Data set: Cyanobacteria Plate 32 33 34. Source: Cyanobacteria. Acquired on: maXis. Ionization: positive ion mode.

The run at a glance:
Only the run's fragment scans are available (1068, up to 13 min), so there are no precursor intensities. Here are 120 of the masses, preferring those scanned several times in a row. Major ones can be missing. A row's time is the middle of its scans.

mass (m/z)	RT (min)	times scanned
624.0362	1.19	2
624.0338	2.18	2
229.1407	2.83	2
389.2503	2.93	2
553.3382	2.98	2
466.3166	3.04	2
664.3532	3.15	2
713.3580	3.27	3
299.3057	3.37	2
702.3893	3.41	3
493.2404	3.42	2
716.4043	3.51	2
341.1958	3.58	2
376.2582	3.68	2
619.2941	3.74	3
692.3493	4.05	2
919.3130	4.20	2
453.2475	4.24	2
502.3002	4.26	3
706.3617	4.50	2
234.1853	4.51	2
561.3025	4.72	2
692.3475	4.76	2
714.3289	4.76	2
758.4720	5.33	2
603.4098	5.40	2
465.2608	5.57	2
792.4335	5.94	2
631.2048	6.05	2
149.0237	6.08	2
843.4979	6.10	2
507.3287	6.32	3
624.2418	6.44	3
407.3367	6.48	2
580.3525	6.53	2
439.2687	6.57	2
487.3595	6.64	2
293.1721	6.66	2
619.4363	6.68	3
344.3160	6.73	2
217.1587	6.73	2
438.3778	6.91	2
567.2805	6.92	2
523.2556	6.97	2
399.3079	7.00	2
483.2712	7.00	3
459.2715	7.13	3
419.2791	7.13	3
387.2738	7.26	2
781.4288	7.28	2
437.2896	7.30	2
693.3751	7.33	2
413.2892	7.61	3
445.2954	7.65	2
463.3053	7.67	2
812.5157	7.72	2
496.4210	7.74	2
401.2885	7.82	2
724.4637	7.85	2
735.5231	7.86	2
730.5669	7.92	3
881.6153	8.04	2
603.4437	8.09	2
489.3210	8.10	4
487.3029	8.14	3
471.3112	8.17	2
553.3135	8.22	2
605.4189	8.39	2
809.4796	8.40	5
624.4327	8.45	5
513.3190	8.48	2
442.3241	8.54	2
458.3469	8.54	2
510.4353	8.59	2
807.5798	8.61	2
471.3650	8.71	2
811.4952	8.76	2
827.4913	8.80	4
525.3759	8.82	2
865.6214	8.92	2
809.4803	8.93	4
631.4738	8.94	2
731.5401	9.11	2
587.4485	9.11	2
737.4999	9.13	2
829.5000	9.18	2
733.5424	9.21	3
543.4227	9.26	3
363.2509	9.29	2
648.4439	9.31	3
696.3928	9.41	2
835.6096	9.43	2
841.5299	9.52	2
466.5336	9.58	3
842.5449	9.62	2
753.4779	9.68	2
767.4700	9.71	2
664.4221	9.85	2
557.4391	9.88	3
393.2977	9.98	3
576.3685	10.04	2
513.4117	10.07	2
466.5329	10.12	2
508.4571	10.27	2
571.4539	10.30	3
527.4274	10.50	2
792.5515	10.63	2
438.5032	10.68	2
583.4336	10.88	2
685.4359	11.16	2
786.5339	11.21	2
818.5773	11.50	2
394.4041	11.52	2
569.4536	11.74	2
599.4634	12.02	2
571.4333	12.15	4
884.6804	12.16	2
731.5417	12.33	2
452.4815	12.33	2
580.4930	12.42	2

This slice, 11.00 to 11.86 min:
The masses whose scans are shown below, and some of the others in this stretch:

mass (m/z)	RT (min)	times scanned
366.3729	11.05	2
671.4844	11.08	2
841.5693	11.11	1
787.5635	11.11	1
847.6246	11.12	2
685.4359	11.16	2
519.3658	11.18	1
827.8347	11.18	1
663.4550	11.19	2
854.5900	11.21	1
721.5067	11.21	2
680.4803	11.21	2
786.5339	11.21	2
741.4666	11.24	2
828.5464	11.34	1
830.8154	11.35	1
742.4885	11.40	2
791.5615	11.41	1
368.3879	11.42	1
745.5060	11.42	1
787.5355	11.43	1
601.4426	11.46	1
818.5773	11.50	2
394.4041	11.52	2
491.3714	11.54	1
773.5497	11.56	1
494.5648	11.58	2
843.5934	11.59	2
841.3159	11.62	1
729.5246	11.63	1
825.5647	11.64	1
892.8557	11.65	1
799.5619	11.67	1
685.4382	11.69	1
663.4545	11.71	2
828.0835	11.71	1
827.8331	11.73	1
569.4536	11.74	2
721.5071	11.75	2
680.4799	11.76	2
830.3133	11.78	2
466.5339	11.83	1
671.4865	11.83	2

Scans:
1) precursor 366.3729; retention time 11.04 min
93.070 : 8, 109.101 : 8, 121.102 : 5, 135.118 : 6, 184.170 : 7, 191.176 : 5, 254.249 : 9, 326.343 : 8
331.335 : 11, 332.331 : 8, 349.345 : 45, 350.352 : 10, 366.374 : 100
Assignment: C24H48NO+; most likely C24H47NO as [M+H]+. No structure assigned.
Peak formulas, by exact mass:
366.374: C24H48NO+ precursor
349.345: C24H45O+ (loss of NH3)
332.331: C23H42N+
331.335: C24H43+ (loss of H2O + NH3)
326.343: C21H44NO+ (loss of C3H4)
184.170: C11H22NO+ (loss of C13H26)
109.101: C8H13+
93.070: C7H9+

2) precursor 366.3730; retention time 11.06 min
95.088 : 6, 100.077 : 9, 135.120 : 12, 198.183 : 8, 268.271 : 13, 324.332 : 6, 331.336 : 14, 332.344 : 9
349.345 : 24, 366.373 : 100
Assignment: Composition C24H48NO+; not identified further.

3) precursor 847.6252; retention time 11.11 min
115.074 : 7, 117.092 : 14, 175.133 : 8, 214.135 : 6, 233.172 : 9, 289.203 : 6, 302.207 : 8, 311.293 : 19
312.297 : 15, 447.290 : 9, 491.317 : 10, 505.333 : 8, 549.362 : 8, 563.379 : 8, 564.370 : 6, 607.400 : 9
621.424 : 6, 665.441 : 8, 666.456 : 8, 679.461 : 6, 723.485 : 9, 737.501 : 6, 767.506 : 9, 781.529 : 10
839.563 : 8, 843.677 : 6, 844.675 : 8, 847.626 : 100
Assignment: Small ions: 117.092 C6H13O2+.

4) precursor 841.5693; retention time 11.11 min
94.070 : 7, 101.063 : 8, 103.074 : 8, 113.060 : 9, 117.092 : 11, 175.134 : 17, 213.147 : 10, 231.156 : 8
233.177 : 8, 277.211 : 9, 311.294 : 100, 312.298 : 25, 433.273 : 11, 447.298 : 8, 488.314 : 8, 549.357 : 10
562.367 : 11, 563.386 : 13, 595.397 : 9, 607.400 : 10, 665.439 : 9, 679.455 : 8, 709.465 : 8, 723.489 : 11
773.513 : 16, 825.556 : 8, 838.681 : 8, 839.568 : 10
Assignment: Small ions: 113.060 C6H9O2+.

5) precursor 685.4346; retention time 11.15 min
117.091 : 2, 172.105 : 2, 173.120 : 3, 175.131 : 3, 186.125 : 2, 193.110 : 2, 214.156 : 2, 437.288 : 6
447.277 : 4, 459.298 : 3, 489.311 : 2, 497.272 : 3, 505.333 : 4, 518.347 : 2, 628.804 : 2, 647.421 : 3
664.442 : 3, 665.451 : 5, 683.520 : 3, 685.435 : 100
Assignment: Composition C42H63NaO4P+; not identified further. This ion alone may not settle the call.

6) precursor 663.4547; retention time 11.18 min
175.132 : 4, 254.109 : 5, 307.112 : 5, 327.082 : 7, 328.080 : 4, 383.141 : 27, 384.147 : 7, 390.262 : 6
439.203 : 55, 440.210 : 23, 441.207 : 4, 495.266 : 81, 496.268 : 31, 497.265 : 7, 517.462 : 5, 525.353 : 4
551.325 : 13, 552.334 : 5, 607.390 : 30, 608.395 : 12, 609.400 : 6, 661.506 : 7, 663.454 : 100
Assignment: [M+H]+, C42H63O4P, CC(C)(C)c1ccc(OP(=O)(Oc2ccc(C(C)(C)C)cc2C(C)(C)C)Oc2ccc(C(C)(C)C)cc2C(C)(C)C)c(C(C)(C)C)c1, Tris(2,4-di-tert-butylphenyl)phosphate [level 2].
Peak formulas, by exact mass:
663.454: C42H64O4P+ precursor
607.390: C38H56O4P+ (loss of C4H8)
551.325: C34H48O4P+ (loss of C8H16)
495.266: C30H40O4P+ (loss of C12H24)
440.210: C26H33O4P+•
439.203: C26H32O4P+
383.141: C22H24O4P+

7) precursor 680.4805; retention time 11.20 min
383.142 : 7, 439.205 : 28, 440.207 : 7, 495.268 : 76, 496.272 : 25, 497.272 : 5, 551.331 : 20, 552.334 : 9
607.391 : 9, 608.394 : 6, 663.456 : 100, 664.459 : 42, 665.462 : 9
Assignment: Elutes with scan 6, and together they fit one molecule, C42H63O4P, as [M+H]+ there and [M+NH4]+ here. [M+NH4]+ of C42H63O4P, probably Tris(2,4-di-tert-butylphenyl)phosphate, CC(C)(C)c1ccc(OP(=O)(Oc2ccc(C(C)(C)C)cc2C(C)(C)C)Oc2ccc(C(C)(C)C)cc2C(C)(C)C)c(C(C)(C)C)c1. Class: Organic phosphoric acids and derivatives.
Peak formulas, by exact mass:
663.456: C42H64O4P+ (loss of NH3)
607.391: C38H56O4P+ (loss of C4H11N)
551.331: C34H48O4P+ (loss of C8H19N)
495.268: C30H40O4P+ (loss of C12H27N)
439.205: C26H32O4P+
383.142: C22H24O4P+
Structure candidates for C42H63O4P [M+NH4]+, most likely first:
Tris(2,4-di-tert-butylphenyl)phosphate, CC(C)(C)c1ccc(OP(=O)(Oc2ccc(C(C)(C)C)cc2C(C)(C)C)Oc2ccc(C(C)(C)C)cc2C(C)(C)C)c(C(C)(C)C)c1, p=0.84
other, p=0.16

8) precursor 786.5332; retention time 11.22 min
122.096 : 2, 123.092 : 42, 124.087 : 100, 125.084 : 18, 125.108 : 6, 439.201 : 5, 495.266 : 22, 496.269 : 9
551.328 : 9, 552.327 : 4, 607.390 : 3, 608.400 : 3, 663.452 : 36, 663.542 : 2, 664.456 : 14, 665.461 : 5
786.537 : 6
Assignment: Small ions: 125.108 C7H13N2+, 123.092 C7H11N2+.

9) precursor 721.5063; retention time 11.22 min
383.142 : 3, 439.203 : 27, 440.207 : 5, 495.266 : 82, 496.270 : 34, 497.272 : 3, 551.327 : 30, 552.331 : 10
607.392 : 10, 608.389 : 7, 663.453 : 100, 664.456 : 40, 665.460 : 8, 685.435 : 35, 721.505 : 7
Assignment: Ion formula probably C44H70N2O4P+. This ion alone may not settle the call.
Peak formulas, by exact mass:
721.505: C44H70N2O4P+ precursor
663.453: C42H64O4P+ (loss of C2H6N2)
608.389: C37H55NO4P+ (loss of C7H15N)
607.392: C38H56O4P+ (loss of C6H14N2)
551.327: C34H48O4P+ (loss of C10H22N2)
495.266: C30H40O4P+
439.203: C26H32O4P+

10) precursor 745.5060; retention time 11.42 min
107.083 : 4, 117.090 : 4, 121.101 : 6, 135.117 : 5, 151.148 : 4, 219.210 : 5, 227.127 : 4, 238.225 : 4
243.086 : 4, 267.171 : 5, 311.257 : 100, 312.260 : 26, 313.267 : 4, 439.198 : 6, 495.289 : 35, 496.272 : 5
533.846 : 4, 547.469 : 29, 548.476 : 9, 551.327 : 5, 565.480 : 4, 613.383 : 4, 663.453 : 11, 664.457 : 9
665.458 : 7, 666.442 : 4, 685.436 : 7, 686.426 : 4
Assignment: Small ions: 135.117 C10H15+, 121.101 C9H13+.

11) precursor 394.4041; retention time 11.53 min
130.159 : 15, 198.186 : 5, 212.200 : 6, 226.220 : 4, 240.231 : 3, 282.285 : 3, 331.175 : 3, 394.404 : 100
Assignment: C26H52NO+; most likely C26H51NO as [M+H]+. No structure assigned.
Peak formulas, by exact mass:
394.404: C26H52NO+ precursor
240.231: C15H30NO+ (loss of C11H22)
212.200: C13H26NO+ (loss of C13H26)
198.186: C12H24NO+ (loss of C14H28)
130.159: C8H20N+
Structure candidates for C26H51NO [M+H]+, most likely first:
N-octyloctadec-9-enamide, CCCCCCCCC=CCCCCCCCC(=O)NCCCCCCCC, p=0.47
N,N-dibutyloctadec-9-enamide, CCCCCCCCC=CCCCCCCCC(=O)N(CCCC)CCCC, p=0.14
other, p=0.39

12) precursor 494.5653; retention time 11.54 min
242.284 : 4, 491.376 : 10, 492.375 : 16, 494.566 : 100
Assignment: Ion formula probably C34H72N+.

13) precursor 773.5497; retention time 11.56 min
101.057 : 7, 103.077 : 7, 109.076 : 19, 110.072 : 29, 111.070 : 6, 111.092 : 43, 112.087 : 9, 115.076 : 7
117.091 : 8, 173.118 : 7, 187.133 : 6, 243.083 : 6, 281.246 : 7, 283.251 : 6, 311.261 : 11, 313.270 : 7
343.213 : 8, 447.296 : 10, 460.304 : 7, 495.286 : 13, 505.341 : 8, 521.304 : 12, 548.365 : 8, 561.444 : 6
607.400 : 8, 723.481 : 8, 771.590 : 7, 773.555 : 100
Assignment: Small ions: 173.118 C9H17O3+, 117.091 C6H13O2+, 115.076 C6H11O2+, 111.092 C6H11N2+, 109.076 C6H9N2+.

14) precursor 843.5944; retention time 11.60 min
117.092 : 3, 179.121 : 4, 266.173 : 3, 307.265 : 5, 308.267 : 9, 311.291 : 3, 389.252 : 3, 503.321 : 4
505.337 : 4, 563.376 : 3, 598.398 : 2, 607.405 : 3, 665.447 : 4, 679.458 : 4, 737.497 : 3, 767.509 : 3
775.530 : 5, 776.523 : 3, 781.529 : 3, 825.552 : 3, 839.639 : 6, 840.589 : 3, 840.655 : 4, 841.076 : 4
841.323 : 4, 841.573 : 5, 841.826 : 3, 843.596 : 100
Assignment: Precursor loses C5H8 to 775.530. Small ions: 117.092 C6H13O2+.

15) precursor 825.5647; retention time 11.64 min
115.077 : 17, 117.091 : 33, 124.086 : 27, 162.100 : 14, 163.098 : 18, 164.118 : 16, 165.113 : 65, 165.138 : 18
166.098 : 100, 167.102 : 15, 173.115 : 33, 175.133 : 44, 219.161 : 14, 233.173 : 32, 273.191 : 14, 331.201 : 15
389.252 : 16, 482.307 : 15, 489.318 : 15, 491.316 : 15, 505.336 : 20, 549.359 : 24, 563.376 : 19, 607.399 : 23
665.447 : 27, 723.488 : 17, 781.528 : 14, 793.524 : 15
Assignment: Small ions: 117.091 C6H13O2+.

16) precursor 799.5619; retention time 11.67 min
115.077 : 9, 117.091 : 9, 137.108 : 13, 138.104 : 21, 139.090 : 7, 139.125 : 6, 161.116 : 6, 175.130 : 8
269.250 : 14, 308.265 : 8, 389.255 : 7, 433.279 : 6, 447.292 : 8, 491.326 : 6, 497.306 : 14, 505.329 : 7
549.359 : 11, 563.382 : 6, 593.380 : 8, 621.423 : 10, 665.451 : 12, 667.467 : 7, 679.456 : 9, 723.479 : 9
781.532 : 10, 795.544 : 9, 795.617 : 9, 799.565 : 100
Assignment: Small ions: 137.108 C8H13N2+.

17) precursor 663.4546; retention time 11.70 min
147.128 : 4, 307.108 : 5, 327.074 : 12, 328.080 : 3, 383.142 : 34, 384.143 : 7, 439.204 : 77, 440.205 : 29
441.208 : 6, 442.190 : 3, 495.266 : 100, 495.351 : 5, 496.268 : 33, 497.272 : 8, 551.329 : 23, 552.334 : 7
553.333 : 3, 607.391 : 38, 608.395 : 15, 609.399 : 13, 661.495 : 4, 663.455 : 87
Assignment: Neutral formula C42H63O4P ([M+H]+); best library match Tris(2,4-di-tert-butylphenyl)phosphate, SMILES CC(C)(C)c1ccc(OP(=O)(Oc2ccc(C(C)(C)C)cc2C(C)(C)C)Oc2ccc(C(C)(C)C)cc2C(C)(C)C)c(C(C)(C)C)c1.
Peak formulas, by exact mass:
663.455: C42H64O4P+ precursor
607.391: C38H56O4P+ (loss of C4H8)
551.329: C34H48O4P+ (loss of C8H16)
495.266: C30H40O4P+ (loss of C12H24)
439.204: C26H32O4P+
383.142: C22H24O4P+

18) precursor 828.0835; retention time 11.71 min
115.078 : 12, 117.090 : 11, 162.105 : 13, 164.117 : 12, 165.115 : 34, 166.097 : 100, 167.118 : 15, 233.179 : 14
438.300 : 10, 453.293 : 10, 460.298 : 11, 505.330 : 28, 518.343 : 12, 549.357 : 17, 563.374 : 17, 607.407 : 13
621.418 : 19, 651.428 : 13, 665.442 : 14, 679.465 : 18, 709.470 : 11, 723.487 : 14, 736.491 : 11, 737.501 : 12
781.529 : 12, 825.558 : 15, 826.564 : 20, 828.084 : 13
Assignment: Small ions: 166.097 C8H12N3O+, 164.117 C9H14N3+.

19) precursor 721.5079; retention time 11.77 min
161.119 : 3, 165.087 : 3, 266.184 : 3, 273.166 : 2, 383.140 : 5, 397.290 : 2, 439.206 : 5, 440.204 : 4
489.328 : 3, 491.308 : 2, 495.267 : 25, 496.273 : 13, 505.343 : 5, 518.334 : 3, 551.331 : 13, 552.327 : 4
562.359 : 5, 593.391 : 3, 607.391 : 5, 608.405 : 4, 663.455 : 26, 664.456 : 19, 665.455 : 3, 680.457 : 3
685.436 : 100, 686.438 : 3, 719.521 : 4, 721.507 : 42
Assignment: Ion formula probably C44H70N2O4P+. This ion alone may not settle the call.

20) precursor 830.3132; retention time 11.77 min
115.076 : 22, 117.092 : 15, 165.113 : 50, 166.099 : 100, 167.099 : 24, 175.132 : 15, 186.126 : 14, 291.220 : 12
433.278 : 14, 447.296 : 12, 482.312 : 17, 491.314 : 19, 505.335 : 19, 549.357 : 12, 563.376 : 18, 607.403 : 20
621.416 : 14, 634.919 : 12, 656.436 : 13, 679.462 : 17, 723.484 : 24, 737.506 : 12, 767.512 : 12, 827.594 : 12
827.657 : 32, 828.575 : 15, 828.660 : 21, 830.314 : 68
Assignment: Small ions: 117.092 C6H13O2+, 115.076 C6H11O2+.

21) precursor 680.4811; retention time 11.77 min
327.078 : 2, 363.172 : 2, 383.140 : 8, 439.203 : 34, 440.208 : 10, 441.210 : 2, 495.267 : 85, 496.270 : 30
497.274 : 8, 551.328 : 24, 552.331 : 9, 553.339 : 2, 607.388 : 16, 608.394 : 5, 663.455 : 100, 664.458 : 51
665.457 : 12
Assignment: Comes out with scan 17, and together they fit one molecule, C42H63O4P, as [M+H]+ there and [M+NH4]+ here. [M+NH4]+ of C42H63O4P, probably Tris(2,4-di-tert-butylphenyl)phosphate, CC(C)(C)c1ccc(OP(=O)(Oc2ccc(C(C)(C)C)cc2C(C)(C)C)Oc2ccc(C(C)(C)C)cc2C(C)(C)C)c(C(C)(C)C)c1.
Peak formulas, by exact mass:
665.457: C41H64NO4P+•
664.458: C42H65O4P+•
663.455: C42H64O4P+ (loss of NH3)
607.388: C38H56O4P+ (loss of C4H11N)
551.328: C34H48O4P+ (loss of C8H19N)
495.267: C30H40O4P+ (loss of C12H27N)
439.203: C26H32O4P+
383.140: C22H24O4P+
Structure candidates for C42H63O4P [M+NH4]+, most likely first:
Tris(2,4-di-tert-butylphenyl)phosphate, CC(C)(C)c1ccc(OP(=O)(Oc2ccc(C(C)(C)C)cc2C(C)(C)C)Oc2ccc(C(C)(C)C)cc2C(C)(C)C)c(C(C)(C)C)c1, p=0.84
other, p=0.16

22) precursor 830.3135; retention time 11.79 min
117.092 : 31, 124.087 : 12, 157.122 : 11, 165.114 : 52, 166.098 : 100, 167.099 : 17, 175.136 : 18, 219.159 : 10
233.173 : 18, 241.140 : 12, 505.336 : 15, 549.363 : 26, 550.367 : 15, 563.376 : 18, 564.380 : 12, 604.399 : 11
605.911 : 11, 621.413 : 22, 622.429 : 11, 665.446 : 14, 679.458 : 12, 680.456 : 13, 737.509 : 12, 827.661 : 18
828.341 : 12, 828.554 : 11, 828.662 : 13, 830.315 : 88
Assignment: Small ions: 117.092 C6H13O2+.

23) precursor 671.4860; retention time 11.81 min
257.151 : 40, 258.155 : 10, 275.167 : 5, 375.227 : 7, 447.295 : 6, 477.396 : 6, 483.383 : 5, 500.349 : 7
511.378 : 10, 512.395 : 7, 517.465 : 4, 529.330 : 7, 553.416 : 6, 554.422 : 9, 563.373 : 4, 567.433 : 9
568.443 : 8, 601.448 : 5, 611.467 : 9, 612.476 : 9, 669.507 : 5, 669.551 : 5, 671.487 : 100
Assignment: Ion formula probably C39H68NaO7+.
Peak formulas, by exact mass:
671.487: C39H68NaO7+ precursor
601.448: C37H61O6+
568.443: C35H61NaO4+•
517.465: C34H61O3+ (loss of C5H7NaO4)
511.378: C31H52NaO4+ (loss of C8H16O3)
500.349: C29H49NaO5+•
477.396: C30H53O4+ (loss of C9H15NaO3)
257.151: C15H22NaO2+
Structure candidates for C39H68O7 [M+Na]+, most likely first:
Uvaricin, CCCCCCCCCCC(OC(C)=O)C1CCC(C2CCC(C(O)CCCCCCCCCCCCC3=CC(C)OC3=O)O2)O1, p=0.39
other, p=0.61

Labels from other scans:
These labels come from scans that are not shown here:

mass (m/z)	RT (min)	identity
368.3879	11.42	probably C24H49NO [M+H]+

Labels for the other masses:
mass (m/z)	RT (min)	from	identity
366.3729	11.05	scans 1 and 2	probably C24H47NO [M+H]+
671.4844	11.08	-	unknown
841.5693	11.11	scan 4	unknown
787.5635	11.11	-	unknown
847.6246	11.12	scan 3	unknown
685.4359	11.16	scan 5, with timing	probably [M+Na]+ of the molecule that gives 663.4550 (putatively Tris(2,4-di-tert-butylphenyl)phosphate), usually a lab contaminant
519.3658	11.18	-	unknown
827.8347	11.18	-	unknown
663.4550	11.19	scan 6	putatively Tris(2,4-di-tert-butylphenyl)phosphate, C42H63O4P [M+H]+, usually a lab contaminant
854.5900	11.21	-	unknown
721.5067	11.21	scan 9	tentatively C44H70N2O4P+
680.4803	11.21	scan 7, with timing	probably [M+NH4]+ of the molecule that gives 663.4550 (putatively Tris(2,4-di-tert-butylphenyl)phosphate), usually a lab contaminant
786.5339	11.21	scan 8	unknown
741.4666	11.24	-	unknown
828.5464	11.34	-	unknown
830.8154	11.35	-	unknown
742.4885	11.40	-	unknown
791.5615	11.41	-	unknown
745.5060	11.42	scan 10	unknown
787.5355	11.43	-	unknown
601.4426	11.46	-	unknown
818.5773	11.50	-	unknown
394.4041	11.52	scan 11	probably C26H51NO [M+H]+
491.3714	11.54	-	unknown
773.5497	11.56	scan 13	unknown
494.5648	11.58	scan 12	tentatively C34H72N+
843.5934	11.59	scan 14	unknown
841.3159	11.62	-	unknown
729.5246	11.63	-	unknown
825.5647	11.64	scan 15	unknown
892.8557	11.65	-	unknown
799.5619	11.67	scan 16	unknown
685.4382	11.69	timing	probably [M+Na]+ of the molecule that gives 663.4545 (putatively Tris(2,4-di-tert-butylphenyl)phosphate), usually a lab contaminant
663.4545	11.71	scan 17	putatively Tris(2,4-di-tert-butylphenyl)phosphate, C42H63O4P [M+H]+, usually a lab contaminant
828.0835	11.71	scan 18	unknown
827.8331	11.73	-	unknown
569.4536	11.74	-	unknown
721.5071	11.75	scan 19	tentatively C44H70N2O4P+
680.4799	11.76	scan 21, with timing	probably [M+NH4]+ of the molecule that gives 663.4545 (putatively Tris(2,4-di-tert-butylphenyl)phosphate), usually a lab contaminant
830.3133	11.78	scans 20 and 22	unknown
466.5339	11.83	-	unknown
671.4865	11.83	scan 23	tentatively C39H68NaO7+

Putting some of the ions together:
- At 11.19 min, 3 masses probably come from one molecule, putatively Tris(2,4-di-tert-butylphenyl)phosphate (C42H63O4P), usually a lab contaminant: 663.4550 [M+H]+, 685.4359 [M+Na]+ and 680.4803 [M+NH4]+.
- At 11.71 min, 3 masses probably come from one molecule, putatively Tris(2,4-di-tert-butylphenyl)phosphate (C42H63O4P), usually a lab contaminant: 663.4545 [M+H]+, 685.4382 [M+Na]+ and 680.4799 [M+NH4]+.